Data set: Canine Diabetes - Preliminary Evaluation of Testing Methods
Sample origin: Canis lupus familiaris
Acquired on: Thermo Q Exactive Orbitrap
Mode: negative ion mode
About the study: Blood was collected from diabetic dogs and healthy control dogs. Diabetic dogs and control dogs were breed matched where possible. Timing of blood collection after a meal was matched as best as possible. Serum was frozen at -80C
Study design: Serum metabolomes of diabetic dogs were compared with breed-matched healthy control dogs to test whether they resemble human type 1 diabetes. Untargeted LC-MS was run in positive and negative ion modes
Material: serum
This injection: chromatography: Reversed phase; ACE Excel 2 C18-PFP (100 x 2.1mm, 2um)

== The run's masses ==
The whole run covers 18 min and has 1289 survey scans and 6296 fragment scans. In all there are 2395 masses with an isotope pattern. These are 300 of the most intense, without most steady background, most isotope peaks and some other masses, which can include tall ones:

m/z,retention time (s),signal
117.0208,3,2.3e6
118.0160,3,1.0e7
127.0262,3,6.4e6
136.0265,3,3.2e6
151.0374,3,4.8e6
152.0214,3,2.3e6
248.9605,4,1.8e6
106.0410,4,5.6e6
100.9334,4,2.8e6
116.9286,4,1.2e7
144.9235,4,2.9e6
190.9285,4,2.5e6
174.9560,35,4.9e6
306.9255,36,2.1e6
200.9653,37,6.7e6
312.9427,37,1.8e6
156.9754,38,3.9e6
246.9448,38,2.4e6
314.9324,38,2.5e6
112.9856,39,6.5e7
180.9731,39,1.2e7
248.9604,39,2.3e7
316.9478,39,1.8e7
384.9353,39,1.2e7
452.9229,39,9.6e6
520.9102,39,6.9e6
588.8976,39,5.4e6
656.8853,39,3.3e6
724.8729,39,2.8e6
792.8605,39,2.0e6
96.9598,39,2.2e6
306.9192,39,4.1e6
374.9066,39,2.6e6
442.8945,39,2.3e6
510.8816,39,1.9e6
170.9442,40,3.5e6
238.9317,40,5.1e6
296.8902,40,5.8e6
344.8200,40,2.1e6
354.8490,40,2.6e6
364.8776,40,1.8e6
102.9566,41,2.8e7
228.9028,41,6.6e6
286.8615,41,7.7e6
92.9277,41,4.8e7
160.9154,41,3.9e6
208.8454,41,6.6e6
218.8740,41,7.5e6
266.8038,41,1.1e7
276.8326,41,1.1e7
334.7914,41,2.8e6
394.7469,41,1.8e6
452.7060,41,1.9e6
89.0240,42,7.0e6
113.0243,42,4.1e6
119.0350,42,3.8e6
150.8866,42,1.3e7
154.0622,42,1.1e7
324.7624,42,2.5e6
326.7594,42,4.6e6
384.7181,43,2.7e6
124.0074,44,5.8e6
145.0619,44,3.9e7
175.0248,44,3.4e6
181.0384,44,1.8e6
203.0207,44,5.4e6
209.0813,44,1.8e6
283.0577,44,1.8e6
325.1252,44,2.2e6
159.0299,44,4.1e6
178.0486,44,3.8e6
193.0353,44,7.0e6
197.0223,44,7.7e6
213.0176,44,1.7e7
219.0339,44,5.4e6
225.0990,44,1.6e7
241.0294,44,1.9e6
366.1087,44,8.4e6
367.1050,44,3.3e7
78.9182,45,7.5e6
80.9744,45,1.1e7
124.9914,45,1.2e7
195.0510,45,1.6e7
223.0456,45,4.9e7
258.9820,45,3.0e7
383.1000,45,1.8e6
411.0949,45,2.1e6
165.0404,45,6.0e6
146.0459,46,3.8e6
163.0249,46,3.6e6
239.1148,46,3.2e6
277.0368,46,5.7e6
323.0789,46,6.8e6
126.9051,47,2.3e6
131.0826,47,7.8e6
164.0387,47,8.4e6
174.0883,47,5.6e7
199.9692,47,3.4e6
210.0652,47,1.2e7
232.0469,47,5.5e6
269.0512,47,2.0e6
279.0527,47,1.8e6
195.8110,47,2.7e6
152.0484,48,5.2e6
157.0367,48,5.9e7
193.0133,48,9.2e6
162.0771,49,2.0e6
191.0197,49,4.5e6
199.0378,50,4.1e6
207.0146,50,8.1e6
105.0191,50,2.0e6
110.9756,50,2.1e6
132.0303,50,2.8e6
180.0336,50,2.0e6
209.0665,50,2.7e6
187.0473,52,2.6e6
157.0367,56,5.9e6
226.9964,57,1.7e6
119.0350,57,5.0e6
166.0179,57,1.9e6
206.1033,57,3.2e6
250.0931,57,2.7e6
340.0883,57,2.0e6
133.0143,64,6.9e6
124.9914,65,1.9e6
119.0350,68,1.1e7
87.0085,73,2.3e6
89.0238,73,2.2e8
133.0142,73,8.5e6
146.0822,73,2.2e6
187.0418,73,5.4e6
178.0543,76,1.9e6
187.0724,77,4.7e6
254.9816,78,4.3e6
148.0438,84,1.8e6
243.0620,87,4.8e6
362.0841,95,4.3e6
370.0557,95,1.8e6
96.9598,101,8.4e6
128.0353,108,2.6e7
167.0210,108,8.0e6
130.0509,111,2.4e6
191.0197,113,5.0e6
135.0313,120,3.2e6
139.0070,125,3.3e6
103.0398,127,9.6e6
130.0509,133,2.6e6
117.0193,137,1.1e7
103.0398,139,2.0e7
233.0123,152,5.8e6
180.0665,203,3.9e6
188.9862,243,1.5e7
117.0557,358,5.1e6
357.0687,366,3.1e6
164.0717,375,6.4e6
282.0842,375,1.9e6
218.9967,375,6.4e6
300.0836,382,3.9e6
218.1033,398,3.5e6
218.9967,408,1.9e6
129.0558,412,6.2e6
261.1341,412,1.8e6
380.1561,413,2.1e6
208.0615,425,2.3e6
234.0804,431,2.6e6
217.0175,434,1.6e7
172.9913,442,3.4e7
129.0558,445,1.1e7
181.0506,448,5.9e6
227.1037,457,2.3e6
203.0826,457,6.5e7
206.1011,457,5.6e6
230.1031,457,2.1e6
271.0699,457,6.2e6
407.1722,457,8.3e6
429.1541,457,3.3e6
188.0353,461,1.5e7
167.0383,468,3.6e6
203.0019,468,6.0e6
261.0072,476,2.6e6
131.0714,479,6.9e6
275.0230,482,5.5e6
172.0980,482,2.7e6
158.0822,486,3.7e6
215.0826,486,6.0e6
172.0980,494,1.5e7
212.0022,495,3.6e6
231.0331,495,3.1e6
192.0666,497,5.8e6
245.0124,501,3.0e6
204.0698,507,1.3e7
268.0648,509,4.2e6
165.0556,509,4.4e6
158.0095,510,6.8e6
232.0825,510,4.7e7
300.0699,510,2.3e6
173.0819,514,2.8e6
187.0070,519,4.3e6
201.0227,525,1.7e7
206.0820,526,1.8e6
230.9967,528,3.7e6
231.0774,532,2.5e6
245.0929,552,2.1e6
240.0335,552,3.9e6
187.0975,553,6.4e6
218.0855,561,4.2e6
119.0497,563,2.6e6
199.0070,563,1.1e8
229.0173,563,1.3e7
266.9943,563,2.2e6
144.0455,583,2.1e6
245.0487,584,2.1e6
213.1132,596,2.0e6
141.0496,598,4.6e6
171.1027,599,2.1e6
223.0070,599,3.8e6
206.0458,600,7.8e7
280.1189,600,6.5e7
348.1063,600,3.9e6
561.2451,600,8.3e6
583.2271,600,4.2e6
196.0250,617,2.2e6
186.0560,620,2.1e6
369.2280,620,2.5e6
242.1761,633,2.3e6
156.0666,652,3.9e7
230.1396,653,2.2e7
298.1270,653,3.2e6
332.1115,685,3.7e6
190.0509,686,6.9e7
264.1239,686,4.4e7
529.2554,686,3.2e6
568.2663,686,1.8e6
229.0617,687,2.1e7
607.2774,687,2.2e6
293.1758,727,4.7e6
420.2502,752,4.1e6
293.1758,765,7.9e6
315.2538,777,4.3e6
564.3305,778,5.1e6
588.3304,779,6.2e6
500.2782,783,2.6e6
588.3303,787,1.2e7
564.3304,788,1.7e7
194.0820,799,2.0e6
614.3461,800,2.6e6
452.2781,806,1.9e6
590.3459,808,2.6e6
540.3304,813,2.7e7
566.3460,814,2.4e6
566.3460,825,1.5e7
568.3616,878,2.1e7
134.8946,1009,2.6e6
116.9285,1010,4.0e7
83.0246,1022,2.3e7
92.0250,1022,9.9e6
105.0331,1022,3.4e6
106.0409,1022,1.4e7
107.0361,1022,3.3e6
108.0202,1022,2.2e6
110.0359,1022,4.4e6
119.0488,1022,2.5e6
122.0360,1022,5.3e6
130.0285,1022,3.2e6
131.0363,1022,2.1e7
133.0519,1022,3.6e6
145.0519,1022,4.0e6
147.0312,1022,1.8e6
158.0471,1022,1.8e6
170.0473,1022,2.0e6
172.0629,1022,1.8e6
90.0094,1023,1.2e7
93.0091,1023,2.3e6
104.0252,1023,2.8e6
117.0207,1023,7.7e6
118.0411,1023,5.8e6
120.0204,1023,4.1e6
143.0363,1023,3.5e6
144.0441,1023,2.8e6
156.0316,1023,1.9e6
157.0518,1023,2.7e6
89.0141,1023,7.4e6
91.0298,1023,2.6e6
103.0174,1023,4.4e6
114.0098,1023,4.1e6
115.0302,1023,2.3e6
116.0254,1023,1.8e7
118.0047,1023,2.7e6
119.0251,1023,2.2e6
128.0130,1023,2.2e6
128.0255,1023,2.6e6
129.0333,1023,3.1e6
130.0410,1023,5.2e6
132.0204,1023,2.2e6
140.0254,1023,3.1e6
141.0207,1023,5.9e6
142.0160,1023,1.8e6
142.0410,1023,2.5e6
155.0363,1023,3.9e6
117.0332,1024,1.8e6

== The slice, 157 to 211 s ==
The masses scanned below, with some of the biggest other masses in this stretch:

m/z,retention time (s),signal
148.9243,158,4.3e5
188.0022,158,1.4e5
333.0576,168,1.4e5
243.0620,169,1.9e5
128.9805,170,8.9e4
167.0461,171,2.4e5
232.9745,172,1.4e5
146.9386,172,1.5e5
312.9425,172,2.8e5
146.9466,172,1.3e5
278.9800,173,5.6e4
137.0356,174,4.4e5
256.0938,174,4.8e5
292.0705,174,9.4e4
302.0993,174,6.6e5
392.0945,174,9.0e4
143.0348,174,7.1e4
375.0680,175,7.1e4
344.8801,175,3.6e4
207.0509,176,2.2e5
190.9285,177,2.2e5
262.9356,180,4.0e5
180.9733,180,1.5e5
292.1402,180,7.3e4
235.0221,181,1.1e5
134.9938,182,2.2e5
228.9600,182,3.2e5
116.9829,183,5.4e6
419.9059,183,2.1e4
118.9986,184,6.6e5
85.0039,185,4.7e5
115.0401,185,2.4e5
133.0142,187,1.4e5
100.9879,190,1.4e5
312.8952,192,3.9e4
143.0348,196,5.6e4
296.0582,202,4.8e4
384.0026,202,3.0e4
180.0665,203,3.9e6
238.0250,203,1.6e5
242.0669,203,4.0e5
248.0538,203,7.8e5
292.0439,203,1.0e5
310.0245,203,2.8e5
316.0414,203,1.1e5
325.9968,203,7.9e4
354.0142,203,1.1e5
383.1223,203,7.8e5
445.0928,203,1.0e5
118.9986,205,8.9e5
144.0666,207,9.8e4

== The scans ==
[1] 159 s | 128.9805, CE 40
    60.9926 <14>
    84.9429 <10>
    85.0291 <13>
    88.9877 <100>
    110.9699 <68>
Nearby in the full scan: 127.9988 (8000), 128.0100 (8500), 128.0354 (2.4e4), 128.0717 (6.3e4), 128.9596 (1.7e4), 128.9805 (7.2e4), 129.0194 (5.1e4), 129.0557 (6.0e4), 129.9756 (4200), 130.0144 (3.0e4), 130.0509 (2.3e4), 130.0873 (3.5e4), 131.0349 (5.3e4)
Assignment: Losses from the precursor: H2O to 110.9699. No confident formula. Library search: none. The spectrum may be mixed.

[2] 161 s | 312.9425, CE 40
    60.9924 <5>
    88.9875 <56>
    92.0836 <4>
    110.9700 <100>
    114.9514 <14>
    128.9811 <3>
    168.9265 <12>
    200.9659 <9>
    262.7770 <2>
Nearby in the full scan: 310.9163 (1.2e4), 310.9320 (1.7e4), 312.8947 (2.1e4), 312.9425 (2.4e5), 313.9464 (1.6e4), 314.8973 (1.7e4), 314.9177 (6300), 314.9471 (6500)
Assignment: Likely inorganic or metal-containing ion.

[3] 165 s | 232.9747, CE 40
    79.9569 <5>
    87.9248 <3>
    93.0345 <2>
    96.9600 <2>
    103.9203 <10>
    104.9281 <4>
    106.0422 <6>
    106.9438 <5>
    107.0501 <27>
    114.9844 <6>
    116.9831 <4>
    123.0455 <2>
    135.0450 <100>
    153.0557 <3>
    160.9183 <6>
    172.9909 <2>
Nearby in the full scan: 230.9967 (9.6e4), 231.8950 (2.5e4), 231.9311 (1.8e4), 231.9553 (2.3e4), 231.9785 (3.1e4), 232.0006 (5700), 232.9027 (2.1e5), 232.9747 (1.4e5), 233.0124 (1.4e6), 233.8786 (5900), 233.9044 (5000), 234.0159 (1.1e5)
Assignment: Likely inorganic or metal-containing ion. This scan alone may not settle the call. The spectrum may be mixed.

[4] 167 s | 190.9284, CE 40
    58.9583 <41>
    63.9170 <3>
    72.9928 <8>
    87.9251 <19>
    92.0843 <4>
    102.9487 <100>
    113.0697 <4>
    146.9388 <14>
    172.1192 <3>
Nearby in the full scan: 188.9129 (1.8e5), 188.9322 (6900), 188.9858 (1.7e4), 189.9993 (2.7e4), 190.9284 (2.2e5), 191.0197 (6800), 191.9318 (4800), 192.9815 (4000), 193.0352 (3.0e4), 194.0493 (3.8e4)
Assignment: Likely inorganic or metal-containing ion.

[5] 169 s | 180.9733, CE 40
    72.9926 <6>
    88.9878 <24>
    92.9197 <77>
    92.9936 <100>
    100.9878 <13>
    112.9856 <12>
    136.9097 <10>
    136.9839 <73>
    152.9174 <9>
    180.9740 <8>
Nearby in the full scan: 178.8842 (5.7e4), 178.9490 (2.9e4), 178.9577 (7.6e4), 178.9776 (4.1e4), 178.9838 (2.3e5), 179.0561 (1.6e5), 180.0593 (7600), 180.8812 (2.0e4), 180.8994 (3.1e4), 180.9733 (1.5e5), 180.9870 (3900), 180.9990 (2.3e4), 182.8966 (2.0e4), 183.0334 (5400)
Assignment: Likely inorganic or metal-containing ion.

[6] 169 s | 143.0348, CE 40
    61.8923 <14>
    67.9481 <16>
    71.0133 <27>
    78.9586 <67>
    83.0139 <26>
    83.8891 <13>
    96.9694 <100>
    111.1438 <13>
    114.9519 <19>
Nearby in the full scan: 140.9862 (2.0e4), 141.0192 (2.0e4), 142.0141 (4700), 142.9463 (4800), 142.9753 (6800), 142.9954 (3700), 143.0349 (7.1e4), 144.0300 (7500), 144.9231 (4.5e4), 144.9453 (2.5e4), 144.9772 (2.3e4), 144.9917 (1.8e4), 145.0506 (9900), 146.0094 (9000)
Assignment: Ion formula C6H7O4-; adduct and structure open. Some main peaks are unassigned, so the spectrum may be mixed.

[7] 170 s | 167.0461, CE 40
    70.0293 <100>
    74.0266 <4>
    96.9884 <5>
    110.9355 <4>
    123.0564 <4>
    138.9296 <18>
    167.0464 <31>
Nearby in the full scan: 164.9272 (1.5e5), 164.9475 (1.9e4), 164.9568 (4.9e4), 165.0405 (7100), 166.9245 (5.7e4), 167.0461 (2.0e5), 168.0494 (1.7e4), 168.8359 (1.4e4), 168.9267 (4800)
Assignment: Tentative composition C7H7N2O3-.
Candidates for C7H8N2O3 [M-H]-, with the chance of each:
- 0.35 4-(2-cyanoethylamino)-4-oxobut-2-enoic acid, N#CCCNC(=O)C=CC(=O)O
- 0.05 N-(prop-2-enoylcarbamoyl)prop-2-enamide, C=CC(=O)NC(=O)NC(=O)C=C
- 0.60 not listed
Peak assignments:
- 167.0464 = C7H7N2O3- precursor
- 123.0564 = C6H7N2O- loss of CO2
- 70.0293 = C3H4NO- loss of C4H3NO2

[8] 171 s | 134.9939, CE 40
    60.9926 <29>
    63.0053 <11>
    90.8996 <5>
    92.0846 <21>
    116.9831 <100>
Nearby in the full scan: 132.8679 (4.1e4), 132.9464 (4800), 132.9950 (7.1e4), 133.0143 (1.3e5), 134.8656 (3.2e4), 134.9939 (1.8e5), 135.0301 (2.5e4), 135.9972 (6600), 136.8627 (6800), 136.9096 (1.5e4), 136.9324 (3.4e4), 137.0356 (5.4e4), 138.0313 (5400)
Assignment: Tentative composition C3H3O6-.
Peak assignments:
- 116.9831 = C3HO5- loss of H2O
- 60.9926 = CHO3- loss of C2H2O3

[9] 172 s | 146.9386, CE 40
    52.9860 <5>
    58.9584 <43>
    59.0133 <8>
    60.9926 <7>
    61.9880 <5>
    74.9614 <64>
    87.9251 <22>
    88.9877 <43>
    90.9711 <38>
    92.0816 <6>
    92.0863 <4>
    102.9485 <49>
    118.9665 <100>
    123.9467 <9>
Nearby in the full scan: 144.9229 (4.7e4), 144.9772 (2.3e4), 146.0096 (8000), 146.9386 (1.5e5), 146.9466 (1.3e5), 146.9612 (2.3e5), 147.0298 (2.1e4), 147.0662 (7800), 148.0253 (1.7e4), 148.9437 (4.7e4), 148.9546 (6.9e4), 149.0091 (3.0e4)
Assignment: Likely inorganic or metal-containing ion. The spectrum may be mixed.

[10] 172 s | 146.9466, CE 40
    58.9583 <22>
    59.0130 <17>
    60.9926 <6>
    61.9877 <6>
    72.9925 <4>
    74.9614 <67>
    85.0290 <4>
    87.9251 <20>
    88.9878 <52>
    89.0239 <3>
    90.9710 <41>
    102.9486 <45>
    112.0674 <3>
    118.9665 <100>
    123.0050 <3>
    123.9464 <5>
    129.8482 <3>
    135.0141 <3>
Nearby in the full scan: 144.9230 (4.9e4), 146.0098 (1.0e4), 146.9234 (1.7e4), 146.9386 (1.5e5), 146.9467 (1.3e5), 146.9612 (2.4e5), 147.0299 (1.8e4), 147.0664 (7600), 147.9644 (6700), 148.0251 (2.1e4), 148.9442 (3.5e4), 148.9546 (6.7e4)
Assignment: Likely inorganic or metal-containing ion. The spectrum may be mixed.

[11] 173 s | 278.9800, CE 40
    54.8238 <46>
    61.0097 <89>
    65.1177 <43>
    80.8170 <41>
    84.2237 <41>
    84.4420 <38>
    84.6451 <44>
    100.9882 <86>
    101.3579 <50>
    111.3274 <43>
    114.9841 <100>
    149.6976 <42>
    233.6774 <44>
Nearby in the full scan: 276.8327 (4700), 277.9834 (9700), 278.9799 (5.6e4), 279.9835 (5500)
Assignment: Likely inorganic or metal-containing ion. This scan alone may not settle the call.

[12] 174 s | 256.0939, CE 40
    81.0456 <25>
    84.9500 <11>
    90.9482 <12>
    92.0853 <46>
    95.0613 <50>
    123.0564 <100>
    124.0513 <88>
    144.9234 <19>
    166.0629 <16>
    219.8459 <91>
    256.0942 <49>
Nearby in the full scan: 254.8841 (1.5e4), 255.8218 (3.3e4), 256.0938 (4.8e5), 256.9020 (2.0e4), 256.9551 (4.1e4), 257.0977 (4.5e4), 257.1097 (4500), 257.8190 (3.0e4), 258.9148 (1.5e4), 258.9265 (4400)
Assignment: [M-H]- of C10H15N3O5; best candidate, uncertain: 5-Methylcytidine, Cc1cn(C2OC(CO)C(O)C2O)c(=O)nc1N. Class: Pyrimidine nucleosides.
Candidates for C10H15N3O5 [M-H]-, with the chance of each:
- 0.62 5-Methylcytidine, Cc1cn(C2OC(CO)C(O)C2O)c(=O)nc1N
- 0.05 Cc1cn(C2OCC(O)C(O)C2O)c(=O)nc1N
- 0.33 not listed
Peak assignments:
- 256.0942 = C10H14N3O5- precursor
- 166.0629 = C7H8N3O2- loss of C3H6O3
- 124.0513 = C5H6N3O-
- 123.0564 = C6H7N2O-
- 95.0613 = C5H7N2-
- 81.0456 = C4H5N2-

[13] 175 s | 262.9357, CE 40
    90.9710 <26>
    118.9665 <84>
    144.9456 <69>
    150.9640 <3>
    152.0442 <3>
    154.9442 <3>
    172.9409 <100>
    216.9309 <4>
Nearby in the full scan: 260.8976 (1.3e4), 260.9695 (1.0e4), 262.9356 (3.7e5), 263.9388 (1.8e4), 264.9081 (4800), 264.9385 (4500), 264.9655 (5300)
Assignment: Likely inorganic or metal-containing ion.

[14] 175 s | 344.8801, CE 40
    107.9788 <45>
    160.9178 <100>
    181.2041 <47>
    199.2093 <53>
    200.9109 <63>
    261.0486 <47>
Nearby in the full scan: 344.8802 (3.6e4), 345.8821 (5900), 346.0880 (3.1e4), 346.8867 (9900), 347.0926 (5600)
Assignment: Likely inorganic or metal-containing ion. This scan alone may not settle the call.

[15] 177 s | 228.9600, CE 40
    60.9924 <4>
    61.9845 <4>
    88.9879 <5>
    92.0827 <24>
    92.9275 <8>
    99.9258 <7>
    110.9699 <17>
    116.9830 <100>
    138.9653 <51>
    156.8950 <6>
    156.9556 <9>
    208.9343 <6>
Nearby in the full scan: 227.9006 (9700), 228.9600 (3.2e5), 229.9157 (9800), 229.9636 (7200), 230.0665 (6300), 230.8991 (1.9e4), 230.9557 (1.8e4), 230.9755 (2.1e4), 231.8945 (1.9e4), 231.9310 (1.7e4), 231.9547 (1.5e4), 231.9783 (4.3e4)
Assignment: Likely inorganic or metal-containing ion.

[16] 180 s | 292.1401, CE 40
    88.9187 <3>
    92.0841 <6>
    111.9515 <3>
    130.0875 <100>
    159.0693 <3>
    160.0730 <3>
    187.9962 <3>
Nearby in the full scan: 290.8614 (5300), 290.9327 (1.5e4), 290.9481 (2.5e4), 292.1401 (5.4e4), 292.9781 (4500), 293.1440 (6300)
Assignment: Ion formula C12H22NO7-; adduct and structure open.
Candidates for C12H23NO7 [M-H]-, with the chance of each:
- 0.12 CC(C)CC(N)C(=O)OC1C(O)C(O)OC(CO)C1O
- 0.88 not listed
Peak assignments:
- 130.0875 = C6H12NO2-

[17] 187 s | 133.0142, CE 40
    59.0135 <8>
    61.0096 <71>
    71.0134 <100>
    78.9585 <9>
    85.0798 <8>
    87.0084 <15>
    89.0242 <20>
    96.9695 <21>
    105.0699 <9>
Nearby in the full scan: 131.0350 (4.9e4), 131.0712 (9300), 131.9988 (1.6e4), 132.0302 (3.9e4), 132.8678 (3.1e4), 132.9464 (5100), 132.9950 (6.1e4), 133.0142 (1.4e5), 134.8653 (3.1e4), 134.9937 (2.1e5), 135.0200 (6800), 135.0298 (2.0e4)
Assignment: Ion formula C4H5O5-; adduct and structure open.
Peak assignments:
- 89.0242 = C3H5O3- loss of CO2
- 87.0084 = C3H3O3- loss of CH2O2
- 71.0134 = C3H3O2- loss of CH2O3
- 59.0135 = C2H3O2- loss of C2H2O3

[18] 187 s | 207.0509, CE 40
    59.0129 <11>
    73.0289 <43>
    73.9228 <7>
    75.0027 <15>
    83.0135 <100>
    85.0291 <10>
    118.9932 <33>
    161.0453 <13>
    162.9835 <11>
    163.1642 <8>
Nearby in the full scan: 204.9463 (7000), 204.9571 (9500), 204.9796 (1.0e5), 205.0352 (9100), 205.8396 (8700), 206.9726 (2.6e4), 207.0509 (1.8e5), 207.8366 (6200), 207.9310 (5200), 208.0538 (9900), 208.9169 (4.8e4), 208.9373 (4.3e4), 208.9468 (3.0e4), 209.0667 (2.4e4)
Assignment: Ion formula C7H11O7-; adduct and structure open.
Peak assignments:
- 161.0453 = C6H9O5- loss of CH2O2
- 85.0291 = C4H5O2-
- 83.0135 = C4H3O2-
- 73.0289 = C3H5O2-
- 59.0129 = C2H3O2-

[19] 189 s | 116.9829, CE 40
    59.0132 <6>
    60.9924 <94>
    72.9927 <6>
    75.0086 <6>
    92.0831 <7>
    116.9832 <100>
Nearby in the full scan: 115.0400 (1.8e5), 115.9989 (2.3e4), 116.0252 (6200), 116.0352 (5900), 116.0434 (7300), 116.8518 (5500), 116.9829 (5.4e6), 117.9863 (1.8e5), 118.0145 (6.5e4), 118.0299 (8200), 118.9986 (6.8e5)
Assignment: C3HO5-; most likely C3H2O5 as [M-H]-. No structure assigned.
Candidates for C3H2O5 [M-H]-, with the chance of each:
- 0.16 carboxy 2-oxoacetate, O=CC(=O)OC(=O)O
- 0.11 O=C1OC(=O)C(O)O1 (in silico)
- 0.03 1,2,6,7-tetraoxaspiro[2.4]heptan-4-one, O=C1COOC12OO2
- 0.03 Mesoxalic acid, O=C(O)C(=O)C(=O)O
- 0.67 not listed
Peak assignments:
- 116.9832 = C3HO5- precursor
- 72.9927 = C2HO3- loss of CO2
- 60.9924 = CHO3- loss of C2O2

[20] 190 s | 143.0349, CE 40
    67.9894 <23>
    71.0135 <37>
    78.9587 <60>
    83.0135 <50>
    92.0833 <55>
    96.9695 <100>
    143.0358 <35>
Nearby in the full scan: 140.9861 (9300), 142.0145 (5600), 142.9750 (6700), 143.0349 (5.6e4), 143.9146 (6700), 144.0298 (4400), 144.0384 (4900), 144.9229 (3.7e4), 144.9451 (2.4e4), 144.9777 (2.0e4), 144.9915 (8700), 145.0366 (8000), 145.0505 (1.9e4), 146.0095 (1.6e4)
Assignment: Ion formula C6H7O4-; adduct and structure open. Some main peaks are unassigned, so the spectrum may be mixed.

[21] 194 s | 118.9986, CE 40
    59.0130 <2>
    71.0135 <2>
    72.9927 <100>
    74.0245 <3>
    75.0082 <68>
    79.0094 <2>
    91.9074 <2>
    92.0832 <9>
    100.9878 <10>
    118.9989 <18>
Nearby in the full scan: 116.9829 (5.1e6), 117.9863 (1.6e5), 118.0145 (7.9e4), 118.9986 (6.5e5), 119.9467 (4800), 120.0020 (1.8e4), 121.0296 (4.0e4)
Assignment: Ion formula C3H3O5-; adduct and structure open.
Peak assignments:
- 118.9989 = C3H3O5- precursor
- 100.9878 = C3HO4- loss of H2O
- 75.0082 = C2H3O3- loss of CO2
- 72.9927 = C2HO3- loss of CH2O2

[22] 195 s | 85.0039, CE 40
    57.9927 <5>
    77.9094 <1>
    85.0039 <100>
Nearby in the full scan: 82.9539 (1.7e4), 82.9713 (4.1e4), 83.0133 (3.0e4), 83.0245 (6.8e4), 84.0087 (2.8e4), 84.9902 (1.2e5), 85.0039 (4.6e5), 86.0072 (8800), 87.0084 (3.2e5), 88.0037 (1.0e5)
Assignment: C2HN2O2-; most likely C2H2N2O2 as [M-H]-. No structure assigned.
Peak assignments:
- 85.0039 = C2HN2O2- precursor
- 57.9927 = CNO2- loss of HCN

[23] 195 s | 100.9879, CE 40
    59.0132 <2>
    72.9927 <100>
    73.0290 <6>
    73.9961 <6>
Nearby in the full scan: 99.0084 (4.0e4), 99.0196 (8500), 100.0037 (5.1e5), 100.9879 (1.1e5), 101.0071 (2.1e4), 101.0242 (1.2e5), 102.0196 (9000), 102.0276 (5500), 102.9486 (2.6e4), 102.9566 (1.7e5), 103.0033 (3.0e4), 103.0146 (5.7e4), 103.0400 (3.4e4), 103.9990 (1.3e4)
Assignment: C3HO4-; most likely C3H2O4 as [M-H]-. No structure assigned.
Candidates, with the chance of each:
- 0.13 4-hydroxyoxetane-2,3-dione, O=C1OC(O)C1=O as [M-H]-
- 0.09 2,3-Dioxopropanoic acid, O=CC(=O)C(=O)O as [M-H]-
- 0.06 2,5,6-trioxatricyclo[2.1.1.01,4]hexan-3-ol, OC1OC23OC12O3 as [M-H]-
- 0.04 formyl 2-oxoacetate, O=COC(=O)C=O as [M-H]-
- 0.03 Tartronic acid, O=C(O)C(O)C(=O)O as [M-H-H2O]-
- 0.65 not listed
Peak assignments:
- 72.9927 = C2HO3- loss of CO

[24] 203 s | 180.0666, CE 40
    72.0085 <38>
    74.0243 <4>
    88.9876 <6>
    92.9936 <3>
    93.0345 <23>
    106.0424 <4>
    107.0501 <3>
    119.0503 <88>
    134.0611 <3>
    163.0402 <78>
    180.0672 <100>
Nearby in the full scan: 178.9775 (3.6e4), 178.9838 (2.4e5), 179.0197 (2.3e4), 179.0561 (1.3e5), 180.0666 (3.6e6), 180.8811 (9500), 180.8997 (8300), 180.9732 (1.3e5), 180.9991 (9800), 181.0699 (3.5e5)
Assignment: Tyrosine, C9H11NO3, [M-H]-, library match (level 2). SMILES NC(Cc1ccc(O)cc1)C(=O)O. Belongs to Carboxylic acids and derivatives.
Peak assignments:
- 180.0672 = C9H10NO3- precursor
- 163.0402 = C9H7O3- loss of NH3
- 134.0611 = C8H8NO- loss of CH2O2
- 119.0503 = C8H7O- loss of CH3NO2
- 107.0501 = C7H7O- loss of C2H3NO2
- 93.0345 = C6H5O- loss of C3H5NO2
- 74.0243 = C2H4NO2- glycinate
- 72.0085 = C2H2NO2-

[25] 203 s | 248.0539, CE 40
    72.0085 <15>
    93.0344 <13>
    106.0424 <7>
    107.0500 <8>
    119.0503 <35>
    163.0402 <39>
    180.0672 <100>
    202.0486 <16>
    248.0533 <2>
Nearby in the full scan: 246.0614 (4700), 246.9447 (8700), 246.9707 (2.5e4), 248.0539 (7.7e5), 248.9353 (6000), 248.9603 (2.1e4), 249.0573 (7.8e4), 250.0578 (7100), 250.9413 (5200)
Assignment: Appears at about the same time as scan 24, and together they fit one molecule, C9H11NO3, as [M-H]- there and [M-H+HCOONa]- here. That would make the ion C10H11NNaO5-.
Peak assignments:
- 248.0533 = C10H11NNaO5- precursor
- 202.0486 = C9H9NNaO3- loss of CH2O2
- 180.0672 = C9H10NO3- loss of CHNaO2
- 163.0402 = C9H7O3- loss of CH4NNaO2
- 119.0503 = C8H7O-
- 107.0500 = C7H7O-
- 93.0344 = C6H5O-
- 72.0085 = C2H2NO2-

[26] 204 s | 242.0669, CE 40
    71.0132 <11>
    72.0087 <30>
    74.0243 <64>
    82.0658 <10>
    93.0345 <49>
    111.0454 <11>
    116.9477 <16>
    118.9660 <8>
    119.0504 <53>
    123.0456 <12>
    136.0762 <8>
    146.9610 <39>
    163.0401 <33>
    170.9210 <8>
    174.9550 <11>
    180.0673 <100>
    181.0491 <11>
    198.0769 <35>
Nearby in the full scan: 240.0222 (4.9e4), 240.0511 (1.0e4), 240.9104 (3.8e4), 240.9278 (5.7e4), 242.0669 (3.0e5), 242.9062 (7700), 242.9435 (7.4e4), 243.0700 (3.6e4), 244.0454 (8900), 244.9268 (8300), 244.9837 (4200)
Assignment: Ion formula C10H12NO6-; adduct and structure open. Class: Carboxylic acids and derivatives.
Peak assignments:
- 198.0769 = C9H12NO4- loss of CO2
- 180.0673 = C9H10NO3- loss of CH2O3
- 163.0401 = C9H7O3- loss of CH5NO3
- 136.0762 = C8H10NO-
- 123.0456 = C7H7O2-
- 119.0504 = C8H7O-
- 111.0454 = C6H7O2-
- 93.0345 = C6H5O-
- 82.0658 = C5H8N-
- 74.0243 = C2H4NO2-
- 72.0087 = C2H2NO2-
- 71.0132 = C3H3O2-

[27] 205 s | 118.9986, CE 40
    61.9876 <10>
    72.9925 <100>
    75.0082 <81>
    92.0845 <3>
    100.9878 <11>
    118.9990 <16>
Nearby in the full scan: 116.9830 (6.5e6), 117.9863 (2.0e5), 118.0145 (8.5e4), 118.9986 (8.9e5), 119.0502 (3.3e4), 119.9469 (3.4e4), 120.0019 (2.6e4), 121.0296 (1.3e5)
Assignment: Ion formula C3H3O5-; adduct and structure open.
Peak assignments:
- 118.9990 = C3H3O5- precursor
- 100.9878 = C3HO4- loss of H2O
- 75.0082 = C2H3O3- loss of CO2
- 72.9925 = C2HO3- loss of CH2O2

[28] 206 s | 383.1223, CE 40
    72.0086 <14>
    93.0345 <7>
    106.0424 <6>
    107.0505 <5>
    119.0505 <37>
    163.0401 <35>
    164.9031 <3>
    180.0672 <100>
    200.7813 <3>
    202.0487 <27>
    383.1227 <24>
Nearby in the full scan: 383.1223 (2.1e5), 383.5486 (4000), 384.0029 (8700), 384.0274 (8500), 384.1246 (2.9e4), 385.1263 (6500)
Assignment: Elutes with scan 24, and the two masses fit one molecule, C9H11NO3, as [M-H]- there and [2M+Na-2H]- here. Neutral formula C9H11NO3 ([2M+Na-2H]-); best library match Tyrosine, SMILES NC(Cc1ccc(O)cc1)C(=O)O. Compound class: Organic acids and derivatives > Carboxylic acids and derivatives.
Peak assignments:
- 383.1227 = C18H20N2NaO6- precursor
- 202.0487 = C9H9NNaO3-
- 180.0672 = C9H10NO3-
- 163.0401 = C9H7O3-
- 119.0505 = C8H7O-
- 93.0345 = C6H5O-
- 72.0086 = C2H2NO2-

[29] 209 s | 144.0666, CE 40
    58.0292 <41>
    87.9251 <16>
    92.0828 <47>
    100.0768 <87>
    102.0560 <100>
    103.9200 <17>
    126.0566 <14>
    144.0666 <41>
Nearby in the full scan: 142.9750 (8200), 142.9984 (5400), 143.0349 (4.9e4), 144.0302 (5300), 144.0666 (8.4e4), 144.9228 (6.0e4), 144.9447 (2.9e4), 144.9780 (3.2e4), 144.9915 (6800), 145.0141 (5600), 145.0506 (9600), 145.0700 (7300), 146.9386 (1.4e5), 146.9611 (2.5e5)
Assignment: [M-H]- of C6H11NO3, probably 4-acetamidobutanoate, CC(=O)NCCCC(=O)O. Class: Carboxylic acids and derivatives.
Candidates for C6H11NO3 [M-H]-, with the chance of each:
- 0.86 4-acetamidobutanoate, CC(=O)NCCCC(=O)O
- 0.14 not listed
Peak assignments:
- 144.0666 = C6H10NO3- precursor
- 126.0566 = C6H8NO2- loss of H2O
- 102.0560 = C4H8NO2- loss of C2H2O
- 100.0768 = C5H10NO- loss of CO2
- 58.0292 = C2H4NO- loss of C4H6O2

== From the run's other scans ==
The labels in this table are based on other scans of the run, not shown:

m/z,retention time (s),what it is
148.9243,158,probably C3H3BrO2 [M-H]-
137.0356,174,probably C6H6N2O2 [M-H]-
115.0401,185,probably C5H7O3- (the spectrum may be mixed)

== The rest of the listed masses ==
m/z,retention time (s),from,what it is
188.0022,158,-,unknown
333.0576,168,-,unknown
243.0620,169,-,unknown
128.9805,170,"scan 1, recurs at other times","unknown (perhaps background, or a peak's tail)"
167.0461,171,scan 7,tentatively C7H7N2O3-
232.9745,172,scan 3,probably an inorganic or metal-containing ion
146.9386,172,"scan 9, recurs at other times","probably an inorganic or metal-containing ion (perhaps background, or a peak's tail)"
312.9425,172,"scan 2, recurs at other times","probably an inorganic or metal-containing ion (perhaps background, or a peak's tail)"
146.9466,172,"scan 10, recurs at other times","probably an inorganic or metal-containing ion (perhaps background, or a peak's tail)"
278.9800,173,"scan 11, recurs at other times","probably an inorganic or metal-containing ion (perhaps background, or a peak's tail)"
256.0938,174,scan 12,"tentatively 5-Methylcytidine, C10H15N3O5 [M-H]-"
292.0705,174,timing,probably [M+Cl]- of the molecule that gives 256.0938 (tentatively 5-Methylcytidine)
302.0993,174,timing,probably [M+HCOO]- of the molecule that gives 256.0938 (tentatively 5-Methylcytidine)
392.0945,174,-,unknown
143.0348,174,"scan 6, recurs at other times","probably C6H7O4- (the spectrum may be mixed) (perhaps background, or a peak's tail)"
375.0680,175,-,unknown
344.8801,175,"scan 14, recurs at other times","probably an inorganic or metal-containing ion (perhaps background, or a peak's tail)"
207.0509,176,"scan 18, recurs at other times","C7H11O7- (perhaps background, or a peak's tail)"
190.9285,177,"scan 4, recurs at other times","probably an inorganic or metal-containing ion (perhaps background, or a peak's tail)"
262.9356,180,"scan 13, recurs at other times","probably an inorganic or metal-containing ion (perhaps background, or a peak's tail)"
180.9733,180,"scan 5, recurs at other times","probably an inorganic or metal-containing ion (perhaps background, or a peak's tail)"
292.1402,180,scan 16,C12H22NO7-
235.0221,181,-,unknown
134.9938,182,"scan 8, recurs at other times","tentatively C3H3O6- (perhaps background, or a peak's tail)"
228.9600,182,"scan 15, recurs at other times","probably an inorganic or metal-containing ion (perhaps background, or a peak's tail)"
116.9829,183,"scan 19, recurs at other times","probably C3H2O5 [M-H]- (perhaps background, or a peak's tail)"
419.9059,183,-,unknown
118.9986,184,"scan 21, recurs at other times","C3H3O5- (perhaps background, or a peak's tail)"
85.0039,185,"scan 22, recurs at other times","probably C2H2N2O2 [M-H]- (perhaps background, or a peak's tail)"
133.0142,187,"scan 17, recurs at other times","C4H5O5- (perhaps background, or a peak's tail)"
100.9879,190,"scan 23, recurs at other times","probably C3H2O4 [M-H]- (perhaps background, or a peak's tail)"
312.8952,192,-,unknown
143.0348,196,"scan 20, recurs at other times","probably C6H7O4- (the spectrum may be mixed) (perhaps background, or a peak's tail)"
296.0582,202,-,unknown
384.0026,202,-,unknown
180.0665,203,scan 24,"putatively Tyrosine, C9H11NO3 [M-H]-"
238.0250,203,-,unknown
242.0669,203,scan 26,C10H12NO6-
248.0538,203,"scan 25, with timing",probably [M-H+HCOONa]- of the molecule that gives 180.0665 (putatively Tyrosine)
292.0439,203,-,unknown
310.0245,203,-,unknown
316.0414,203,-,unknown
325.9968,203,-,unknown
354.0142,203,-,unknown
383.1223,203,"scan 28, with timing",probably [2M+Na-2H]- of the molecule that gives 180.0665 (putatively Tyrosine)
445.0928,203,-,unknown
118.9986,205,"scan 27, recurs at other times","C3H3O5- (perhaps background, or a peak's tail)"
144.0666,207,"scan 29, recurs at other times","likely 4-acetamidobutanoate, C6H11NO3 [M-H]- (perhaps background, or a peak's tail)"

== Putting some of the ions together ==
- At 174 s, 3 masses probably come from one molecule, tentatively 5-Methylcytidine (C10H15N3O5): 256.0938 [M-H]-, 302.0993 [M+HCOO]- and 292.0705 [M+Cl]-.
- At 203 s, 3 masses probably come from one molecule, putatively Tyrosine (C9H11NO3): 180.0665 [M-H]-, 248.0538 [M-H+HCOONa]- and 383.1223 [2M+Na-2H]-.